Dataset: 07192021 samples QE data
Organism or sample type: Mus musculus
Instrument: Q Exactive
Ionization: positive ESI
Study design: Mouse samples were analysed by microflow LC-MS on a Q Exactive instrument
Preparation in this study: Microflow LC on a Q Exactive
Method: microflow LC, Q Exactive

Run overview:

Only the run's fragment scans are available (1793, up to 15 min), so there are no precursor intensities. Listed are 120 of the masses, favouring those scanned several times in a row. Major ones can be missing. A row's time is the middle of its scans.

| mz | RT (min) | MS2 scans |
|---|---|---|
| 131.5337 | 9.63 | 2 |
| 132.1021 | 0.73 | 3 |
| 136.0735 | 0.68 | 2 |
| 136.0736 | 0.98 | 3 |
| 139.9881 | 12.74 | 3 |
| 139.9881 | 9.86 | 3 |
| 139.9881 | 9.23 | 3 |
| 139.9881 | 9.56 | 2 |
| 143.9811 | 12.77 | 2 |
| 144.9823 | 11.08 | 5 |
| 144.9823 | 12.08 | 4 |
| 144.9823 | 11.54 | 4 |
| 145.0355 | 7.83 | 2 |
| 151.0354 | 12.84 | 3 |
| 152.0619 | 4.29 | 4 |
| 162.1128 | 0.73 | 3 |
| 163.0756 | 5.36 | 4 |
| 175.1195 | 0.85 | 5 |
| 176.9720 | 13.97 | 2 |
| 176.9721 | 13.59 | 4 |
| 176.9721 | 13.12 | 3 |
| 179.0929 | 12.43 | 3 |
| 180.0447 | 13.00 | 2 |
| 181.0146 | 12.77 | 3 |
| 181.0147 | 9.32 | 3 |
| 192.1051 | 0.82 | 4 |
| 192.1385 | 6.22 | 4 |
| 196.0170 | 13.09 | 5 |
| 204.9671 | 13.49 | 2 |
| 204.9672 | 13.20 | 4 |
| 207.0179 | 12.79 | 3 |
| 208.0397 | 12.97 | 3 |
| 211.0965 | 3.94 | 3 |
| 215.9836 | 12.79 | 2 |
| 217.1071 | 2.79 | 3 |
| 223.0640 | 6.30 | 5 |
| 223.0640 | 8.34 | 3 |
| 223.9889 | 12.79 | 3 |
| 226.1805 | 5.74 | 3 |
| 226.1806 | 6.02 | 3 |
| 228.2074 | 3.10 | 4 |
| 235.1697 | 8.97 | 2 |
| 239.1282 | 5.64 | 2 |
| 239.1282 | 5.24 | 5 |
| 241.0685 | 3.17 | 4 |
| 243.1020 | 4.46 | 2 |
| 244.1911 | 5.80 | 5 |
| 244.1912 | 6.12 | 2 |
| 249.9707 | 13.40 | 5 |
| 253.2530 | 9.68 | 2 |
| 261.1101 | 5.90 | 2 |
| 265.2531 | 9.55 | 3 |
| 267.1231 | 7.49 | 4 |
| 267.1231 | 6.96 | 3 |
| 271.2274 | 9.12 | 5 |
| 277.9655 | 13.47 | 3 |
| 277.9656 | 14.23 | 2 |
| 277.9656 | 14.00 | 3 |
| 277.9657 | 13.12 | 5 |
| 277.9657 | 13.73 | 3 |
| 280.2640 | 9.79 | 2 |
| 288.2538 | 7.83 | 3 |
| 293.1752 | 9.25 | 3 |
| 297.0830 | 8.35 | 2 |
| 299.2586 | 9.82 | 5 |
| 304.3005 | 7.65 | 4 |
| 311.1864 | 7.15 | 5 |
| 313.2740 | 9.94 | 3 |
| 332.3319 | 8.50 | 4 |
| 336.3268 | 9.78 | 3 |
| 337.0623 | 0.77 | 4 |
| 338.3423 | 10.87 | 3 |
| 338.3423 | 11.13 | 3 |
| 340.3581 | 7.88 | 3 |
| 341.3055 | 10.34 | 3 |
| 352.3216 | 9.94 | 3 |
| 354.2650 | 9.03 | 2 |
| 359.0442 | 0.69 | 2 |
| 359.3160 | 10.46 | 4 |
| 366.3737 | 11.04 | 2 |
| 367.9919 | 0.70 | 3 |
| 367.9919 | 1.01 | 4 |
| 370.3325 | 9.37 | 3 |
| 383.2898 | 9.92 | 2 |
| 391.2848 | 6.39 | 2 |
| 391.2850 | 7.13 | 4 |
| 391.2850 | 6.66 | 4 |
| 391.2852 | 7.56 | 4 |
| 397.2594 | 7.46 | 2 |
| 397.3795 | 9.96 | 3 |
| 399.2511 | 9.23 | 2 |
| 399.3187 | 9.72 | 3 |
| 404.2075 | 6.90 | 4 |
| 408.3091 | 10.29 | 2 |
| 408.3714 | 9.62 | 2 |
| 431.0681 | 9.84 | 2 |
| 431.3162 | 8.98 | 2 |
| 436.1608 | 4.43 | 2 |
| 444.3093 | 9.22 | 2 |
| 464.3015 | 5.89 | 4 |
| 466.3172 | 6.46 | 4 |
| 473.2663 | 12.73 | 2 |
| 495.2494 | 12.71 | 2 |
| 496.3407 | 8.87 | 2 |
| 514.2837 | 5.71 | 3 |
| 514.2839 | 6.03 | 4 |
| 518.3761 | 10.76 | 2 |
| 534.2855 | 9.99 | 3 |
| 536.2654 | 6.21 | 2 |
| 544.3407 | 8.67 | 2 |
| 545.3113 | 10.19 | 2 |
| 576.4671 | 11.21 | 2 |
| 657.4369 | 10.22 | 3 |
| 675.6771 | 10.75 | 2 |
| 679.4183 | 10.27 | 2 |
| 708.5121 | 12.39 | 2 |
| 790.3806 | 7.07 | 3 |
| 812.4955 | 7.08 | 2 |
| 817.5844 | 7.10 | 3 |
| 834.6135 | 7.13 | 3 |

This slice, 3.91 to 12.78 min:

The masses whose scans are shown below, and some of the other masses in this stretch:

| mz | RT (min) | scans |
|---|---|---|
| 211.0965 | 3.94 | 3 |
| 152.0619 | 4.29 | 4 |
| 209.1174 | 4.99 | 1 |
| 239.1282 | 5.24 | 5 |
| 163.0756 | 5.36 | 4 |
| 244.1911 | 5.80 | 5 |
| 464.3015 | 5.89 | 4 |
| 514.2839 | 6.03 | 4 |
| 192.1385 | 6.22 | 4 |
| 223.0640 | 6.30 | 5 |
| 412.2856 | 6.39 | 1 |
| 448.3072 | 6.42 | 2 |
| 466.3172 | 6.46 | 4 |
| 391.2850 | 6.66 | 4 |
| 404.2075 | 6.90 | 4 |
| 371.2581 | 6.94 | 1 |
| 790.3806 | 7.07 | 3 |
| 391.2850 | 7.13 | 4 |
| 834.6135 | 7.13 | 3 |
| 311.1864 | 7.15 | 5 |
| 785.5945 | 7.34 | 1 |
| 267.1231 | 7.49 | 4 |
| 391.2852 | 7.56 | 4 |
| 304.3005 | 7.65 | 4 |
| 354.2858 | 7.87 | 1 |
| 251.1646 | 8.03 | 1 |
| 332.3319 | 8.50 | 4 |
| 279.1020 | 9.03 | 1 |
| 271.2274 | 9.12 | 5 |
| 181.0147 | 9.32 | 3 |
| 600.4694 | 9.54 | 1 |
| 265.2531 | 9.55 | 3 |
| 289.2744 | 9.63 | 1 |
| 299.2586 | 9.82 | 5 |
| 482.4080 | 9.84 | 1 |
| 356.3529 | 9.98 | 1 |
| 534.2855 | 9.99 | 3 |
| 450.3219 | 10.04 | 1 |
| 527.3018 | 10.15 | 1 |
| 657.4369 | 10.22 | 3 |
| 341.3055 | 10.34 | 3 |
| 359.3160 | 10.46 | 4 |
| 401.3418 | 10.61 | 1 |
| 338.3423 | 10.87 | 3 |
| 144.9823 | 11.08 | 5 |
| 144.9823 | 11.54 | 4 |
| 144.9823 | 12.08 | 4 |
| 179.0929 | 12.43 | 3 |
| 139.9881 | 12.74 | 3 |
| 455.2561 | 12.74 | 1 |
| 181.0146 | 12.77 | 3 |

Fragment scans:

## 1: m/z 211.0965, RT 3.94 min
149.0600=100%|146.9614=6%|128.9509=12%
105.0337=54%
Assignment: Composition C11H15O4+; not identified further. Confidence 1.00. Likely class: Benzene and substituted derivatives.
Peak formulas, by exact mass: 105.0337: C7H5O+; 149.0600: C9H9O2+ loss of C2H6O2

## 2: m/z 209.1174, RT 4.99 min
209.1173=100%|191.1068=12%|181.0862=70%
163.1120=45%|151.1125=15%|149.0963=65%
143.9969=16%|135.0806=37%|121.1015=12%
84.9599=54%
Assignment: Composition C12H17O3+; not identified further. Confidence 0.99.
Peak formulas, by exact mass: 121.1015: C9H13+ loss of C3H4O3; 135.0806: C9H11O+ loss of C3H6O2; 149.0963: C10H13O+ loss of C2H4O2; 151.1125: C10H15O+ loss of C2H2O2; 163.1120: C11H15O+ loss of CH2O2; 181.0862: C10H13O3+ loss of C2H4; 191.1068: C12H15O2+ loss of H2O; 209.1173: C12H17O3+ (precursor)

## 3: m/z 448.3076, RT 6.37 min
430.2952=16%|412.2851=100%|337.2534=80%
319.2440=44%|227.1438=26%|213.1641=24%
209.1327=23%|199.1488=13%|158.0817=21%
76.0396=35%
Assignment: Composition C26H42NO5+; not identified further. Confidence 1.00. Likely class: Steroids and steroid derivatives.
Peak formulas, by exact mass: 76.0396: C2H6NO2+; 158.0817: C7H12NO3+; 199.1488: C15H19+; 209.1327: C16H17+; 213.1641: C16H21+; 227.1438: C16H19O+; 337.2534: C24H33O+; 412.2851: C26H38NO3+ loss of 2 H2O; 430.2952: C26H40NO4+ loss of H2O

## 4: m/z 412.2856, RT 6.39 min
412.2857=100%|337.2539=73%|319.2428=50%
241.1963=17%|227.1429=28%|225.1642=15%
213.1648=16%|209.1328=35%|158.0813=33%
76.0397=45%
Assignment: Composition C26H38NO3+; not identified further. Confidence 0.99. Likely class: Steroids and steroid derivatives.
Peak formulas, by exact mass: 76.0397: C2H6NO2+; 158.0813: C7H12NO3+; 209.1328: C16H17+; 213.1648: C16H21+; 225.1642: C17H21+; 227.1429: C16H19O+; 241.1963: C18H25+; 319.2428: C24H31+ loss of C2H7NO3; 337.2539: C24H33O+ loss of C2H5NO2; 412.2857: C26H38NO3+ (precursor)

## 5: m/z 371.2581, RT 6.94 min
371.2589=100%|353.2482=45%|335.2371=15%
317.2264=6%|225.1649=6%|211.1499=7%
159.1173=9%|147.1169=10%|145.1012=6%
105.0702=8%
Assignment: Level 3: related to the [M+H-H2O]+ ion of 12-Ketolithocholic acid, CC(CCC(=O)O)C1CCC2C3CCC4CC(O)CCC4(C)C3CC(=O)C12C, with -H2 (-2.0157 Da). That gives C24H35O3+. The formula is firmer than the structure.
Peak formulas, by exact mass: 105.0702: C8H9+; 145.1012: C11H13+; 147.1169: C11H15+; 159.1173: C12H15+; 225.1649: C17H21+; 317.2264: C24H29+ loss of 3 H2O; 335.2371: C24H31O+ loss of 2 H2O; 353.2482: C24H33O2+ loss of H2O; 371.2589: C24H35O3+ (precursor)

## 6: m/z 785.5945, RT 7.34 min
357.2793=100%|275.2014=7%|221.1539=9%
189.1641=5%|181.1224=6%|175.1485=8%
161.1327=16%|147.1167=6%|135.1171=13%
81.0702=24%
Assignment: Composition C48H81O8+; not identified further. Confidence 1.00. Likely class: Steroids and steroid derivatives.
Peak formulas, by exact mass: 81.0702: C6H9+; 135.1171: C10H15+; 147.1167: C11H15+; 161.1327: C12H17+; 175.1485: C13H19+; 181.1224: C11H17O2+; 189.1641: C14H21+; 221.1539: C14H21O2+; 275.2014: C18H27O2+; 357.2793: C24H37O2+

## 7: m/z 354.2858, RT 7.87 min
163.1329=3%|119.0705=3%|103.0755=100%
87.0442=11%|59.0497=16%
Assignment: Likely formula C17H36O6 ([M+NH4]+, ion C17H40NO6+). Confidence 0.95. Likely class: Organooxygen compounds.
Possible structures for C17H36O6 [M+NH4]+ (probability): CCCCOCCOCCOCOCCOCCOCCCC 0.42; none of these 0.58
Peak formulas, by exact mass: 59.0497: C3H7O+; 87.0442: C4H7O2+; 103.0755: C5H11O2+

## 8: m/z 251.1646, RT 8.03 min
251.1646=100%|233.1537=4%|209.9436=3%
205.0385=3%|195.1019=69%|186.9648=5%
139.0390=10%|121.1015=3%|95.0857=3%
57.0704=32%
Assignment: Composition C15H23O3+; not identified further. Confidence 1.00. Likely class: Benzene and substituted derivatives.
Peak formulas, by exact mass: 57.0704: C4H9+; 95.0857: C7H11+; 139.0390: C7H7O3+; 195.1019: C11H15O3+ loss of C4H8; 233.1537: C15H21O2+ loss of H2O; 251.1646: C15H23O3+ (precursor)

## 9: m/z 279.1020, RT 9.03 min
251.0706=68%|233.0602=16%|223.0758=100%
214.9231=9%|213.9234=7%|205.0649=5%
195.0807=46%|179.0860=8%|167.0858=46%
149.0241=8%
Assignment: Likely formula C18H14O3 ([M+H]+, ion C18H15O3+). Confidence 0.94.
Possible structures for C18H14O3 [M+H]+ (probability): 2-ethoxy-3-phenylnaphthalene-1,4-dione, CCOC1=C(c2ccccc2)C(=O)c2ccccc2C1=O 0.34; 2-ethoxy-6-phenylnaphthalene-1,4-dione, CCOC1=CC(=O)c2cc(-c3ccccc3)ccc2C1=O 0.12; 2-(4-ethoxyphenyl)naphthalene-1,4-dione, CCOc1ccc(C2=CC(=O)c3ccccc3C2=O)cc1 0.05; 2-ethoxy-5-phenylnaphthalene-1,4-dione, CCOC1=CC(=O)c2c(cccc2-c2ccccc2)C1=O 0.03; none of these 0.46
Peak formulas, by exact mass: 149.0241: C8H5O3+; 167.0858: C13H11+; 179.0860: C14H11+; 195.0807: C14H11O+ loss of C4H4O2; 205.0649: C15H9O+ loss of C3H6O2; 223.0758: C15H11O2+ loss of C3H4O; 233.0602: C16H9O2+ loss of C2H6O; 251.0706: C16H11O3+ loss of C2H4

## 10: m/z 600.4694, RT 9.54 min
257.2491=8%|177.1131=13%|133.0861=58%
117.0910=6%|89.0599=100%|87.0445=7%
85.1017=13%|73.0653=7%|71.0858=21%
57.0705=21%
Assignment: C30H62O10, seen as [M+NH4]+. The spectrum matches Polidocanol, O(CCCCCCCCCCCC)CCOCCOCCOCCOCCOCCOCCOCCOCCO (MSI level 2). The spectrum does not place double bonds or branches. (Organic oxygen compounds > Organooxygen compounds).
Peak formulas, by exact mass: 57.0705: C4H9+; 71.0858: C5H11+; 73.0653: C4H9O+; 85.1017: C6H13+; 89.0599: C4H9O2+; 117.0910: C6H13O2+; 133.0861: C6H13O3+; 177.1131: C8H17O4+

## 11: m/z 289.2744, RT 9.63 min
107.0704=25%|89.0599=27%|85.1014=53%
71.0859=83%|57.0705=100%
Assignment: Likely formula C17H36O3 ([M+H]+, ion C17H37O3+). Confidence 0.99. Likely class: Organooxygen compounds.
Possible structures for C17H36O3 [M+H]+ (probability): 2-(2-tridecoxyethoxy)ethanol, CCCCCCCCCCCCCOCCOCCO 0.27; none of these 0.73
Peak formulas, by exact mass: 57.0705: C4H9+; 71.0859: C5H11+; 85.1014: C6H13+; 107.0704: C4H11O3+

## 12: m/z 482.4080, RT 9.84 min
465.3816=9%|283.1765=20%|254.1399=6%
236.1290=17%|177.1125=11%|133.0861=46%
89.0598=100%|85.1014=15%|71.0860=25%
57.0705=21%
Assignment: Likely formula C25H52O7 ([M+NH4]+, ion C25H56NO7+). Confidence 0.96. Likely class: Organooxygen compounds.
Peak formulas, by exact mass: 57.0705: C4H9+; 71.0860: C5H11+; 85.1014: C6H13+; 283.1765: C12H27O7+

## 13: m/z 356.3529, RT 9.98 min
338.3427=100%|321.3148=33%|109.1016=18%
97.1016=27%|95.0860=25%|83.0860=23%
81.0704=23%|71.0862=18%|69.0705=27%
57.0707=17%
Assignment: Composition C22H46NO2+; not identified further. Confidence 1.00. Likely class: Fatty Acyls.
Peak formulas, by exact mass: 57.0707: C4H9+; 69.0705: C5H9+; 71.0862: C5H11+; 81.0704: C6H9+; 83.0860: C6H11+; 95.0860: C7H11+; 97.1016: C7H13+; 109.1016: C8H13+; 321.3148: C22H41O+ loss of H2O + NH3; 338.3427: C22H44NO+ loss of H2O

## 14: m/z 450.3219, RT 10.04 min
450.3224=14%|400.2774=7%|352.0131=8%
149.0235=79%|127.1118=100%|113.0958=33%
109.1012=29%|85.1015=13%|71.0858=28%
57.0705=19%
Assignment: Composition C26H44NO5+; not identified further. Confidence 0.90.
Peak formulas, by exact mass: 57.0705: C4H9+; 71.0858: C5H11+; 85.1015: C6H13+; 109.1012: C8H13+; 113.0958: C7H13O+; 127.1118: C8H15O+; 149.0235: C8H5O3+; 450.3224: C26H44NO5+ (precursor)

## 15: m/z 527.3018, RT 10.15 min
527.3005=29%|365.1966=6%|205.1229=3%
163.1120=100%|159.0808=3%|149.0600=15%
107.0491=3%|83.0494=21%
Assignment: Composition C31H43O7+; not identified further. Another ion of the same compound would help confirm this. Confidence 0.91.
Peak formulas, by exact mass: 83.0494: C5H7O+; 149.0600: C9H9O2+; 163.1120: C11H15O+; 365.1966: C20H29O6+; 527.3005: C31H43O7+ (precursor)

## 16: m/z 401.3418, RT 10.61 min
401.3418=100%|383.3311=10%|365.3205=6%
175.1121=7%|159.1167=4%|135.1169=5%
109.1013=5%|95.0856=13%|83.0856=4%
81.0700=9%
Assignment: Composition C27H45O2+; not identified further. Confidence 1.00. Likely class: Steroids and steroid derivatives.
Peak formulas, by exact mass: 81.0700: C6H9+; 83.0856: C6H11+; 95.0856: C7H11+; 109.1013: C8H13+; 135.1169: C10H15+; 159.1167: C12H15+; 175.1121: C12H15O+; 365.3205: C27H41+ loss of 2 H2O; 383.3311: C27H43O+ loss of H2O; 401.3418: C27H45O2+ (precursor)

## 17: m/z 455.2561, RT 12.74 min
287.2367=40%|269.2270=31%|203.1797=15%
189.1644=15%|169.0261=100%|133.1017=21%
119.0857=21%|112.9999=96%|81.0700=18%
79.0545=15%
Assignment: Composition C24H40O6P+; not identified further. Another ion of the same compound would help confirm this. Confidence 0.92.
Peak formulas, by exact mass: 79.0545: C6H7+; 81.0700: C6H9+; 112.9999: CH6O4P+; 119.0857: C9H11+; 133.1017: C10H13+; 169.0261: C4H10O5P+; 189.1644: C14H21+; 203.1797: C15H23+; 269.2270: C20H29+; 287.2367: C20H31O+

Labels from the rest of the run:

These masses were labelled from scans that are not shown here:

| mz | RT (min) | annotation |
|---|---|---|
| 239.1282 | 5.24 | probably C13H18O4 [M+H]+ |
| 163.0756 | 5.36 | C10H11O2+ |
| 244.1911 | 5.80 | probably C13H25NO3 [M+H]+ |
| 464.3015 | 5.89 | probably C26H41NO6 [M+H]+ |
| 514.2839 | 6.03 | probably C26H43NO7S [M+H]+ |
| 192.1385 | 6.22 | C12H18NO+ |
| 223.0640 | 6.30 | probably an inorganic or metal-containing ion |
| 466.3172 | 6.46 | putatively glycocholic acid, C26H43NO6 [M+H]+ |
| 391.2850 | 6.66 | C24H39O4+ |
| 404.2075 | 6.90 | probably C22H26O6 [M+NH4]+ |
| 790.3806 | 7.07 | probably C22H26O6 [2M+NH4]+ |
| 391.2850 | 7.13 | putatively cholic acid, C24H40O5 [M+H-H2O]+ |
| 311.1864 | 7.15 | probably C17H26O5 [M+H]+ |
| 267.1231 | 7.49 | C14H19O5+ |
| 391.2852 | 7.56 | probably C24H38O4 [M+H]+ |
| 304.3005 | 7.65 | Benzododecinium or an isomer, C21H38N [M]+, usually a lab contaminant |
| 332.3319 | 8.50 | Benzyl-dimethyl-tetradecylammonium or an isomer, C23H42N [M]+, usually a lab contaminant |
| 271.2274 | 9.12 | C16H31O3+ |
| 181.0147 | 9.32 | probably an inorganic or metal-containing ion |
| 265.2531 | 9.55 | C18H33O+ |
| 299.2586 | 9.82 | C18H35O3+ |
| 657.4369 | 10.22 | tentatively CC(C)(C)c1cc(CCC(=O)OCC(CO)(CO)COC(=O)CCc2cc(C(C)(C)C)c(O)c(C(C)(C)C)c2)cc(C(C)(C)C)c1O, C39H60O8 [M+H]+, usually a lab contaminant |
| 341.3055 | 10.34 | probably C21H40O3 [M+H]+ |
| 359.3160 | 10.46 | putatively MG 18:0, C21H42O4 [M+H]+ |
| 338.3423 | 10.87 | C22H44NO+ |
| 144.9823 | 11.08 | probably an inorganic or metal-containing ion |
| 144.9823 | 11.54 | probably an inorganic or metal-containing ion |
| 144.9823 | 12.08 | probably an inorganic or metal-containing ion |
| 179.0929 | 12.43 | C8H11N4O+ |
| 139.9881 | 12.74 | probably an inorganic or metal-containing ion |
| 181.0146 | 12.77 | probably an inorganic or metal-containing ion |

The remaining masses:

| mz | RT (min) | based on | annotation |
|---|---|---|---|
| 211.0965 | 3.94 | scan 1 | C11H15O4+ |
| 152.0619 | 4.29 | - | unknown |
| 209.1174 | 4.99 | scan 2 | C12H17O3+ |
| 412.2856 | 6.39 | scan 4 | C26H38NO3+ |
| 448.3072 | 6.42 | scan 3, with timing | probably [M+H-H2O]+ of the molecule that gives 466.3172 (putatively glycocholic acid) |
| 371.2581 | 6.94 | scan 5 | C24H35O3+ |
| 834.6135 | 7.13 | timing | probably [2M+NH4]+ of the molecule that gives 391.2850 (putatively cholic acid) |
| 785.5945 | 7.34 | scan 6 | C48H81O8+ |
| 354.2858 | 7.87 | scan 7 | probably C17H36O6 [M+NH4]+ |
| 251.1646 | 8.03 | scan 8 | C15H23O3+ |
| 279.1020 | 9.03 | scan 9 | probably C18H14O3 [M+H]+ |
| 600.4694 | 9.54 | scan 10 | putatively Polidocanol or an isomer, C30H62O10 [M+NH4]+, usually a lab contaminant |
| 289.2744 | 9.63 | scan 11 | probably C17H36O3 [M+H]+ |
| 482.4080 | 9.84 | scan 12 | probably C25H52O7 [M+NH4]+ |
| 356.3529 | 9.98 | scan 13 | C22H46NO2+ |
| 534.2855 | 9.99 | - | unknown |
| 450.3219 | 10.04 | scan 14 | C26H44NO5+ |
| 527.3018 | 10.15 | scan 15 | probably C31H43O7+ |
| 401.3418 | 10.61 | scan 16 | C27H45O2+ |
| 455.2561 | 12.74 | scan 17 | probably C24H40O6P+ |

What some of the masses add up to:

- At 6.46 min, 2 masses probably come from one molecule, putatively glycocholic acid (C26H43NO6): 466.3172 [M+H]+ and 448.3072 [M+H-H2O]+.
- At 7.13 min, 2 masses probably come from one molecule, putatively cholic acid (C24H40O5): 391.2850 [M+H-H2O]+ and 834.6135 [2M+NH4]+.